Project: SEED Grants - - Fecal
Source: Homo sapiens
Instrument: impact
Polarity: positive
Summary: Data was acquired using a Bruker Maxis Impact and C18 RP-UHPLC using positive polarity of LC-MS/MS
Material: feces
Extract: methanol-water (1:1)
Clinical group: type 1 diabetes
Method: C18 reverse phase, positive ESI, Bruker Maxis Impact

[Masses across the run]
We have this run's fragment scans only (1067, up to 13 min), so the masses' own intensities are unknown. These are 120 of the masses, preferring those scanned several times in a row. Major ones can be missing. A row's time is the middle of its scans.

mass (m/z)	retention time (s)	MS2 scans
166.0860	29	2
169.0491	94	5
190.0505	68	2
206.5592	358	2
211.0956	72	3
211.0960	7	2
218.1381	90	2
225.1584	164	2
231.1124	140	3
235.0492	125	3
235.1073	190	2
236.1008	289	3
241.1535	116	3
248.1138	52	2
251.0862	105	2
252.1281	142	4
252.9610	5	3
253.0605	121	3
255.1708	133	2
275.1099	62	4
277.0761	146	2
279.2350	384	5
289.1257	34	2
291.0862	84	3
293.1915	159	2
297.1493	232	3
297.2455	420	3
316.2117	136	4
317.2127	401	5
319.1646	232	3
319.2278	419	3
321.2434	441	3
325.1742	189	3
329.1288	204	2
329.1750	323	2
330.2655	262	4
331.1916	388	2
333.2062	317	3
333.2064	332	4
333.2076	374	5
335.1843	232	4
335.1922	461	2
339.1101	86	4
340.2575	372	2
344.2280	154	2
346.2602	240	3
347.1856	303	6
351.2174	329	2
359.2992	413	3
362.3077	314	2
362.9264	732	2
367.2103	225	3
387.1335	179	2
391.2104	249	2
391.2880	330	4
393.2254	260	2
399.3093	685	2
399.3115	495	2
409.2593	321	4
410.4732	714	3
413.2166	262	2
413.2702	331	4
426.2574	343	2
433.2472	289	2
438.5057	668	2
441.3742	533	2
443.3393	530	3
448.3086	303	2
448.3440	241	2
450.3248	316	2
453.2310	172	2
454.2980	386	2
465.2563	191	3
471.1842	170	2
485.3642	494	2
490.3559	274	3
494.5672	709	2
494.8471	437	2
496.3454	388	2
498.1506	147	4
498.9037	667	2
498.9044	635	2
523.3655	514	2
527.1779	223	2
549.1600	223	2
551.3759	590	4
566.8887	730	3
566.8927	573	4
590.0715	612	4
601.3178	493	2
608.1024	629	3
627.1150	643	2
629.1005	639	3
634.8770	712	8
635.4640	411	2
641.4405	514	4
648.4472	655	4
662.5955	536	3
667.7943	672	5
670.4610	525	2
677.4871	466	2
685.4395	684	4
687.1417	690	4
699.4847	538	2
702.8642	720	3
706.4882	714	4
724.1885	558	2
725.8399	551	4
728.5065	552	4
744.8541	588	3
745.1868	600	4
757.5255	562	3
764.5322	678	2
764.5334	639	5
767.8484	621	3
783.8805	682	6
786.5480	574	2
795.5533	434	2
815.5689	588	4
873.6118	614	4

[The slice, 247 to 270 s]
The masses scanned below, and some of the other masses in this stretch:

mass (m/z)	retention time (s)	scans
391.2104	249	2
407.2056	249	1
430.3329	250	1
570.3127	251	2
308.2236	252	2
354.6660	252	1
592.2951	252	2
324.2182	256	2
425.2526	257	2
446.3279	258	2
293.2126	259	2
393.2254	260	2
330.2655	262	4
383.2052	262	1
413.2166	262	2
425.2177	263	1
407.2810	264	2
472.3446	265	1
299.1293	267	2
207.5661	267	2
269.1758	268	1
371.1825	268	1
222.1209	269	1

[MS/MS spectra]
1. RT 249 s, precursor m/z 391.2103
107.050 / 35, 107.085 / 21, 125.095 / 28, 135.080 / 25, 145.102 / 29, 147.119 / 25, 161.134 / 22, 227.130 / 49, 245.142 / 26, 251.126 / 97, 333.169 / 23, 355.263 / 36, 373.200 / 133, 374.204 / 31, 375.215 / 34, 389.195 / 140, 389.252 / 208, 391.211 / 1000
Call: Ion formula probably C20H32NaO6+. A better scan would help confirm this.
Fragment ions: 391.211: C20H32NaO6+ (precursor); 373.200: C20H30NaO5+ loss of H2O; 227.130: C12H19O4+ loss of C8H13NaO2; 161.134: C12H17+; 147.119: C11H15+; 145.102: C11H13+; 107.050: C7H7O+

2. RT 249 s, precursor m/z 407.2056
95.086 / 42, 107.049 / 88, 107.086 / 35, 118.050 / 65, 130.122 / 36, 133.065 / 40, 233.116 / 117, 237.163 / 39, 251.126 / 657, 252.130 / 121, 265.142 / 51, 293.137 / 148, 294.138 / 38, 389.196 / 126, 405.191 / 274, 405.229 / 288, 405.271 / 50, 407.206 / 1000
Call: Ion formula probably C20H32NaO7+.
Fragment ions: 407.206: C20H32NaO7+ (precursor); 389.196: C20H30NaO6+ loss of H2O; 133.065: C9H9O+; 107.086: C8H11+; 107.049: C7H7O+; 95.086: C7H11+

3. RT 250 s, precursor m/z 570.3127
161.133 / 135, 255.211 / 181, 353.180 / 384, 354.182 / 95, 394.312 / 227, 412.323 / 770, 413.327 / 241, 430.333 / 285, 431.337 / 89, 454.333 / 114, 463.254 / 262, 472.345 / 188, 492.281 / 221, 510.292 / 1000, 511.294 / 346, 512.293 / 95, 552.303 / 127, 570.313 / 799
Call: Ion C29H48NO8S+, likely [M+H]+ of C29H47NO8S; structure open. Likely class: Steroids and steroid derivatives.
Fragment ions: 570.313: C29H48NO8S+ (precursor); 552.303: C29H46NO7S+ loss of H2O; 510.292: C27H44NO6S+ loss of C2H4O2; 492.281: C27H42NO5S+ loss of C2H6O3; 472.345: C29H46NO4+ loss of H2O4S; 463.254: C26H39O5S+ loss of C3H9NO3; 454.333: C26H48NO3S+ loss of C3O5; 353.180: C19H29O4S+; 255.211: C19H27+; 161.133: C12H17+

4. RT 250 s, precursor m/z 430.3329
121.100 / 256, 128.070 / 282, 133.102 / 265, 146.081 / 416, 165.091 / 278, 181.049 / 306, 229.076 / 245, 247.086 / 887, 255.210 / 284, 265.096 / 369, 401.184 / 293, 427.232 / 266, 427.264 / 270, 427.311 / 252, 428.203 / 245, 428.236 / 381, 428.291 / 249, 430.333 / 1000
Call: Composition C27H44NO3+; not identified further. A better scan would help confirm this.

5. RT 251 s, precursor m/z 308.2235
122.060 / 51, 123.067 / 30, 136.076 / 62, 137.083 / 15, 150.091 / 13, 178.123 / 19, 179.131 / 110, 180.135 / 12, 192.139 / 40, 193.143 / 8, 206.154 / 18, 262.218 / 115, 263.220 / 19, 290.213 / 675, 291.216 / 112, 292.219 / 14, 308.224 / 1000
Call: Ion C18H30NO3+, likely [M+H]+ of C18H29NO3; structure open. Likely class: Pyridines and derivatives.
Fragment ions: 308.224: C18H30NO3+ (precursor); 290.213: C18H28NO2+ loss of H2O; 262.218: C17H28NO+ loss of CH2O2; 192.139: C12H18NO+ loss of C6H12O2; 136.076: C8H10NO+ loss of C10H20O2; 122.060: C7H8NO+ loss of C11H22O2

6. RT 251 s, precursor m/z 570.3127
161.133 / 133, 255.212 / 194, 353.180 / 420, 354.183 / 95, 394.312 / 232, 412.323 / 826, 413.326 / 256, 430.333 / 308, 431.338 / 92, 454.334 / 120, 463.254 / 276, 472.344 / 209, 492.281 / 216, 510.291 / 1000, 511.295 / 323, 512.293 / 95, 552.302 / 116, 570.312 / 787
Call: Ion C29H48NO8S+, likely [M+H]+ of C29H47NO8S; structure open. Likely class: Steroids and steroid derivatives.
Fragment ions: 570.312: C29H48NO8S+ (precursor); 552.302: C29H46NO7S+ loss of H2O; 510.291: C27H44NO6S+ loss of C2H4O2; 492.281: C27H42NO5S+ loss of C2H6O3; 472.344: C29H46NO4+ loss of H2O4S; 463.254: C26H39O5S+ loss of C3H9NO3; 454.334: C26H48NO3S+ loss of C3O5; 353.180: C19H29O4S+; 255.212: C19H27+; 161.133: C12H17+

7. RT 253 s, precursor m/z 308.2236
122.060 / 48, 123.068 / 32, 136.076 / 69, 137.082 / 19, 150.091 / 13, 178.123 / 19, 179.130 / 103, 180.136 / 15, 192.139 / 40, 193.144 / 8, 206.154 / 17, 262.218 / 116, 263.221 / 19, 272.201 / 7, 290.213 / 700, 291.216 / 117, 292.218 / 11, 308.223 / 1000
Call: Ion C18H30NO3+, likely [M+H]+ of C18H29NO3; structure open. Likely class: Pyridines and derivatives.
Fragment ions: 308.223: C18H30NO3+ (precursor); 290.213: C18H28NO2+ loss of H2O; 262.218: C17H28NO+ loss of CH2O2; 192.139: C12H18NO+ loss of C6H12O2; 136.076: C8H10NO+ loss of C10H20O2; 122.060: C7H8NO+ loss of C11H22O2

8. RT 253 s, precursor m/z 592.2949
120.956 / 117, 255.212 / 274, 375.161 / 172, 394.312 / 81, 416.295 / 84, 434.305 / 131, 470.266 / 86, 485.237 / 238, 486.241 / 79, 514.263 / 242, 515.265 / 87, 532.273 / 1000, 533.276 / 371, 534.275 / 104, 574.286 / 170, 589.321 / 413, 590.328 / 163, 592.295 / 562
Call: Elutes with scan 3, and the two masses fit one molecule, C29H47NO8S, as [M+H]+ there and [M+Na]+ here. So this ion is probably C29H47NNaO8S+.
Fragment ions: 592.295: C29H47NNaO8S+ (precursor); 574.286: C29H45NNaO7S+ loss of H2O

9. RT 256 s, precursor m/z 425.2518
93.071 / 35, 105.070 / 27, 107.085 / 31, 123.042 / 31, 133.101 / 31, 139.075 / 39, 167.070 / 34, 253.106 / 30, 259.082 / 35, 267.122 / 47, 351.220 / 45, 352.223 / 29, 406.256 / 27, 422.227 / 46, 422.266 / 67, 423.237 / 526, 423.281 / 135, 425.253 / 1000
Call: Ranked ion formulas (unconfirmed): C21H38NaO7+, score 0.10. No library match.

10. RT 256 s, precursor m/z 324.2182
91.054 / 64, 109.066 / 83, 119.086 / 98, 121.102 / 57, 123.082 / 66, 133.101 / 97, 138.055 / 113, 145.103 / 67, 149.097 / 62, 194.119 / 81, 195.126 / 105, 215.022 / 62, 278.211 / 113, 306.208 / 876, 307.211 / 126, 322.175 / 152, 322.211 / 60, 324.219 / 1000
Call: Ion C18H30NO4+, likely [M+H]+ of C18H29NO4; structure open.
Fragment ions: 324.219: C18H30NO4+ (precursor); 306.208: C18H28NO3+ loss of H2O; 278.211: C17H28NO2+ loss of CH2O2; 194.119: C11H16NO2+ loss of C7H14O2; 149.097: C10H13O+ loss of C8H17NO3; 145.103: C11H13+ loss of C7H17NO4; 138.055: C7H8NO2+ loss of C11H22O2; 133.101: C10H13+ loss of C8H17NO4; 123.082: C8H11O+; 121.102: C9H13+; 119.086: C9H11+; 109.066: C7H9O+; 91.054: C7H7+

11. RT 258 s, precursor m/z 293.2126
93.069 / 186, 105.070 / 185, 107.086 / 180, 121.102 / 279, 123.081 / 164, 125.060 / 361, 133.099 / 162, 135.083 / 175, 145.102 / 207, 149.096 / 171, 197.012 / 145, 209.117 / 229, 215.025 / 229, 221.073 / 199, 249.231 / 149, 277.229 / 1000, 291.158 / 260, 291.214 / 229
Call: Ion formula probably C18H29O3+. A better scan would help confirm this.

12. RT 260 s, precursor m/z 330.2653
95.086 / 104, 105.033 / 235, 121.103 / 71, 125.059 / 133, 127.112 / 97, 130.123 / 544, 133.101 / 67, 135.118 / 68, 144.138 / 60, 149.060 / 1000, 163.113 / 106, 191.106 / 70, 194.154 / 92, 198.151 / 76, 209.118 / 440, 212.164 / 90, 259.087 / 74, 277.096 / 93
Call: Ion formula probably C18H36NO4+.
Fragment ions: 212.164: C12H22NO2+ loss of C6H14O2; 198.151: C11H20NO2+ loss of C7H16O2; 163.113: C11H15O+; 149.060: C9H9O2+; 144.138: C8H18NO+ loss of C10H18O3; 135.118: C10H15+; 133.101: C10H13+; 130.123: C7H16NO+; 127.112: C8H15O+; 125.059: C7H9O2+; 121.103: C9H13+; 105.033: C7H5O+; 95.086: C7H11+

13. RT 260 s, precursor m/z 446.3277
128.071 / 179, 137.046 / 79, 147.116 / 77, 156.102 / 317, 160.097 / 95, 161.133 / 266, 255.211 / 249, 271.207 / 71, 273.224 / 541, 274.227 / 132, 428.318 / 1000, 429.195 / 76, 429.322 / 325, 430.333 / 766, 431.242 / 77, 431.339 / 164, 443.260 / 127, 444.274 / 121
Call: Composition C27H44NO4+; not identified further. Likely class: Steroids and steroid derivatives.
Fragment ions: 428.318: C27H42NO3+ loss of H2O; 273.224: C19H29O+ loss of C8H15NO3; 271.207: C19H27O+ loss of C8H17NO3; 255.211: C19H27+ loss of C8H17NO4; 161.133: C12H17+; 160.097: C7H14NO3+; 156.102: C8H14NO2+; 147.116: C11H15+; 128.071: C6H10NO2+

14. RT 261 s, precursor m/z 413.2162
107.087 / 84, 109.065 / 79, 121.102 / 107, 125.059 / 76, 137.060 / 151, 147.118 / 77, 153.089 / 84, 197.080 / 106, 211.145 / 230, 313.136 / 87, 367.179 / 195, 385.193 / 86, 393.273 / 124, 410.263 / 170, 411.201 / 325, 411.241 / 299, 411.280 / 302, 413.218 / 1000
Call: Ion formula probably C19H34NaO8+. This ion alone may not settle the call.
Fragment ions: 413.218: C19H34NaO8+ (precursor); 153.089: C7H14NaO2+; 147.118: C11H15+; 137.060: C8H9O2+; 121.102: C9H13+; 109.065: C7H9O+; 107.087: C8H11+

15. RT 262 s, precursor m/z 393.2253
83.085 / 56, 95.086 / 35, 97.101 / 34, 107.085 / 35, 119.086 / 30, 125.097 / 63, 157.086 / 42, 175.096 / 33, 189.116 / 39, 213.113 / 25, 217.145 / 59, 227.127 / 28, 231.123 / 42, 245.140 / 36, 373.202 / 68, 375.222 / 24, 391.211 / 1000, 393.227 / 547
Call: Small ions: 83.085 C6H11+. Ranked ion formulas (unconfirmed): C17H33N2O8+, score 0.18; C22H33O6+, score 0.08. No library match.

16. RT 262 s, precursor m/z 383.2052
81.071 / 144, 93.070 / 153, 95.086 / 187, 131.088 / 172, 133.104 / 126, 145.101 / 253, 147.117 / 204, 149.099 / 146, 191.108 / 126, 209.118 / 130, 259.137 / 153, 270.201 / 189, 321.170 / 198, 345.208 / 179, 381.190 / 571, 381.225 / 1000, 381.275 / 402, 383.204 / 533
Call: Small ions: 81.071 C6H9+. No confident formula. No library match.

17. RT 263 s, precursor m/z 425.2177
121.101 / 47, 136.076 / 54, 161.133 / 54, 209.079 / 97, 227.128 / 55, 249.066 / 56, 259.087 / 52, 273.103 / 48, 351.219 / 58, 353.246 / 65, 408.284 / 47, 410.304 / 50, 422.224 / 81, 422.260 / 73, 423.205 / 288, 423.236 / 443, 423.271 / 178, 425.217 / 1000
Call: Neutral losses: C2H2O3 to 351.219. No confident formula. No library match.

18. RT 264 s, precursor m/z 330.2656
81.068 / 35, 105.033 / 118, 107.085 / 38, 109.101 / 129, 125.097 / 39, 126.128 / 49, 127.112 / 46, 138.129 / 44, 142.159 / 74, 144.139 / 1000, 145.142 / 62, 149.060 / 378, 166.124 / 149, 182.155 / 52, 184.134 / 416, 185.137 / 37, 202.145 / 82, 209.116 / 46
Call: Ion formula probably C18H36NO4+.
Fragment ions: 202.145: C10H20NO3+ loss of C8H16O; 184.134: C10H18NO2+ loss of C8H18O2; 182.155: C11H20NO+ loss of C7H16O3; 166.124: C10H16NO+; 149.060: C9H9O2+; 144.139: C8H18NO+ loss of C10H18O3; 142.159: C9H20N+ loss of C9H16O4; 138.129: C9H16N+ loss of C9H20O4; 127.112: C8H15O+; 126.128: C8H16N+; 109.101: C8H13+; 105.033: C7H5O+

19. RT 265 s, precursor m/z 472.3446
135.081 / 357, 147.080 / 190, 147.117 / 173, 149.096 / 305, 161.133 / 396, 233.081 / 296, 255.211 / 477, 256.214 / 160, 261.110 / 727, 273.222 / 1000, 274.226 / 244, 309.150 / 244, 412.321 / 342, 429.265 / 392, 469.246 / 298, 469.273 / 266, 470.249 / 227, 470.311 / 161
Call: Composition C29H46NO4+; not identified further. This ion alone may not settle the call.
Fragment ions: 412.321: C27H42NO2+ loss of C2H4O2; 273.222: C19H29O+ loss of C10H17NO3; 261.110: C15H17O4+; 255.211: C19H27+; 233.081: C13H13O4+; 161.133: C12H17+; 149.096: C10H13O+; 147.117: C11H15+; 147.080: C10H11O+; 135.081: C9H11O+

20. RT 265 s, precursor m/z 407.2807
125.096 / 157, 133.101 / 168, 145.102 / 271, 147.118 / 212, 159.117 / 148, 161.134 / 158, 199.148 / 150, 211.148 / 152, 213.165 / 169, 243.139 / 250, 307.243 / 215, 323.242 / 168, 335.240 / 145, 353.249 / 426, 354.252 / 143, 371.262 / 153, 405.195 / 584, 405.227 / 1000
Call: Composition C24H39O5+; not identified further. Likely class: Steroids and steroid derivatives.
Fragment ions: 371.262: C24H35O3+ loss of 2 H2O; 353.249: C24H33O2+ loss of 3 H2O; 335.240: C24H31O+; 323.242: C23H31O+; 307.243: C23H31+; 213.165: C16H21+ loss of C8H18O5; 211.148: C16H19+; 199.148: C15H19+; 161.134: C12H17+; 159.117: C12H15+; 147.118: C11H15+; 145.102: C11H13+; 133.101: C10H13+; 125.096: C8H13O+

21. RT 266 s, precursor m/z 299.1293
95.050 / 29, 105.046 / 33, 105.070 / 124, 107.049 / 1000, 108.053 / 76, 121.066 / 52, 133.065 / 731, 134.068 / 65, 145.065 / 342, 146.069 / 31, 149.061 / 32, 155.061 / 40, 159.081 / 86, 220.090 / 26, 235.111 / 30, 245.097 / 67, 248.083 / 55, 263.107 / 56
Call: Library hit: Enterolactone; C18H18O4; [M+H]+; O=C1OCC(Cc2cccc(O)c2)C1Cc1cccc(O)c1. (Furanoid lignans).
Fragment ions: 245.097: C18H13O+ loss of 3 H2O; 159.081: C11H11O+ loss of C7H8O3; 149.061: C9H9O2+ loss of C9H10O2; 145.065: C10H9O+ loss of C8H10O3; 133.065: C9H9O+ loss of C9H10O3; 121.066: C8H9O+ loss of C10H10O3; 107.049: C7H7O+ from *Cc1cccc(O)c1; 105.070: C8H9+ loss of C10H10O4

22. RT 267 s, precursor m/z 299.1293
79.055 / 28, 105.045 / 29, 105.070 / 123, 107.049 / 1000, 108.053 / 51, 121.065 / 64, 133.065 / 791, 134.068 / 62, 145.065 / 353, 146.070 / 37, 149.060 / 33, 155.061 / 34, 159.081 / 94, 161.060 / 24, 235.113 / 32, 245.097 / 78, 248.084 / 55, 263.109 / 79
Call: C18H18O4, seen as [M+H]+. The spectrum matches Enterolactone, O1CC(Cc2cccc(O)c2)C(Cc2cccc(O)c2)C1=O (MSI level 2). A positional isomer or stereoisomer could give the same spectrum. Compound class: Furanoid lignans.
Fragment ions: 263.109: C18H15O2+ loss of 2 H2O; 245.097: C18H13O+ loss of 3 H2O; 235.113: C17H15O+ loss of CH2O2 + H2O; 161.060: C10H9O2+ loss of C8H10O2; 159.081: C11H11O+ loss of C7H8O3; 149.060: C9H9O2+ loss of C9H10O2; 145.065: C10H9O+ loss of C8H10O3; 133.065: C9H9O+ loss of C9H10O3; 121.065: C8H9O+ loss of C10H10O3; 107.049: C7H7O+ from *Cc1cccc(O)c1; 105.070: C8H9+ loss of C10H10O4

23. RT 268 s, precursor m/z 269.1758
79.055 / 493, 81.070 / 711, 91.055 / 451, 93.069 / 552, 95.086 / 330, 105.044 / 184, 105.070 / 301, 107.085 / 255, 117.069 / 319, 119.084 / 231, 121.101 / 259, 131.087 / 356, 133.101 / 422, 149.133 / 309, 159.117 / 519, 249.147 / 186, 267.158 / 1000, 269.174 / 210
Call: Ion formula probably C15H25O4+.
Fragment ions: 269.174: C15H25O4+ (precursor); 159.117: C12H15+; 149.133: C11H17+ loss of C4H8O4; 133.101: C10H13+ loss of C5H12O4; 131.087: C10H11+; 121.101: C9H13+ loss of C6H12O4; 119.084: C9H11+ loss of C6H14O4; 117.069: C9H9+; 107.085: C8H11+ loss of C7H14O4; 105.070: C8H9+ loss of C7H16O4; 95.086: C7H11+ loss of C8H14O4; 93.069: C7H9+ loss of C8H16O4; 91.055: C7H7+ loss of C8H18O4; 81.070: C6H9+ loss of C9H16O4; 79.055: C6H7+ loss of C9H18O4

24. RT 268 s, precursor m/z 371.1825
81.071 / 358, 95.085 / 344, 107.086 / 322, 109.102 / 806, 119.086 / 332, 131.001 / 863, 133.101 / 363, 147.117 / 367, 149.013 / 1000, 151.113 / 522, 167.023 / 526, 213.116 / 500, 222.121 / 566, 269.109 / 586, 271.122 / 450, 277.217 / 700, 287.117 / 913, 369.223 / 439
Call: Small ions: 81.071 C6H9+. No confident formula. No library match.

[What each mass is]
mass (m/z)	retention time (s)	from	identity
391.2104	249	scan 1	tentatively C20H32NaO6+
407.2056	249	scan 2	tentatively C20H32NaO7+
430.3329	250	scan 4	probably C27H44NO3+
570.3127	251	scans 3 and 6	probably C29H47NO8S [M+H]+
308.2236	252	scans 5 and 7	probably C18H29NO3 [M+H]+
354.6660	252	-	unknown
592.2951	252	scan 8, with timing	probably [M+Na]+ of the molecule that gives 570.3127 (C29H47NO8S)
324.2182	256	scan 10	probably C18H29NO4 [M+H]+
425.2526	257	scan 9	unknown
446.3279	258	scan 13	C27H44NO4+
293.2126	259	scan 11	tentatively C18H29O3+
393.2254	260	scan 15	unknown
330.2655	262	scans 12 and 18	tentatively C18H36NO4+
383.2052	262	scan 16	unknown
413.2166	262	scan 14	tentatively C19H34NaO8+
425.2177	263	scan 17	unknown
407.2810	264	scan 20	C24H39O5+
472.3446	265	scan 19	probably C29H46NO4+
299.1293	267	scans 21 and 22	putatively Enterolactone, C18H18O4 [M+H]+
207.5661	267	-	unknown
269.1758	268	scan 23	tentatively C15H25O4+
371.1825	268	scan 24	unknown
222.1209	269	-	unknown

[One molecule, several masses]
- At 251 s, 2 masses probably come from one molecule, C29H47NO8S: 570.3127 [M+H]+ and 592.2951 [M+Na]+.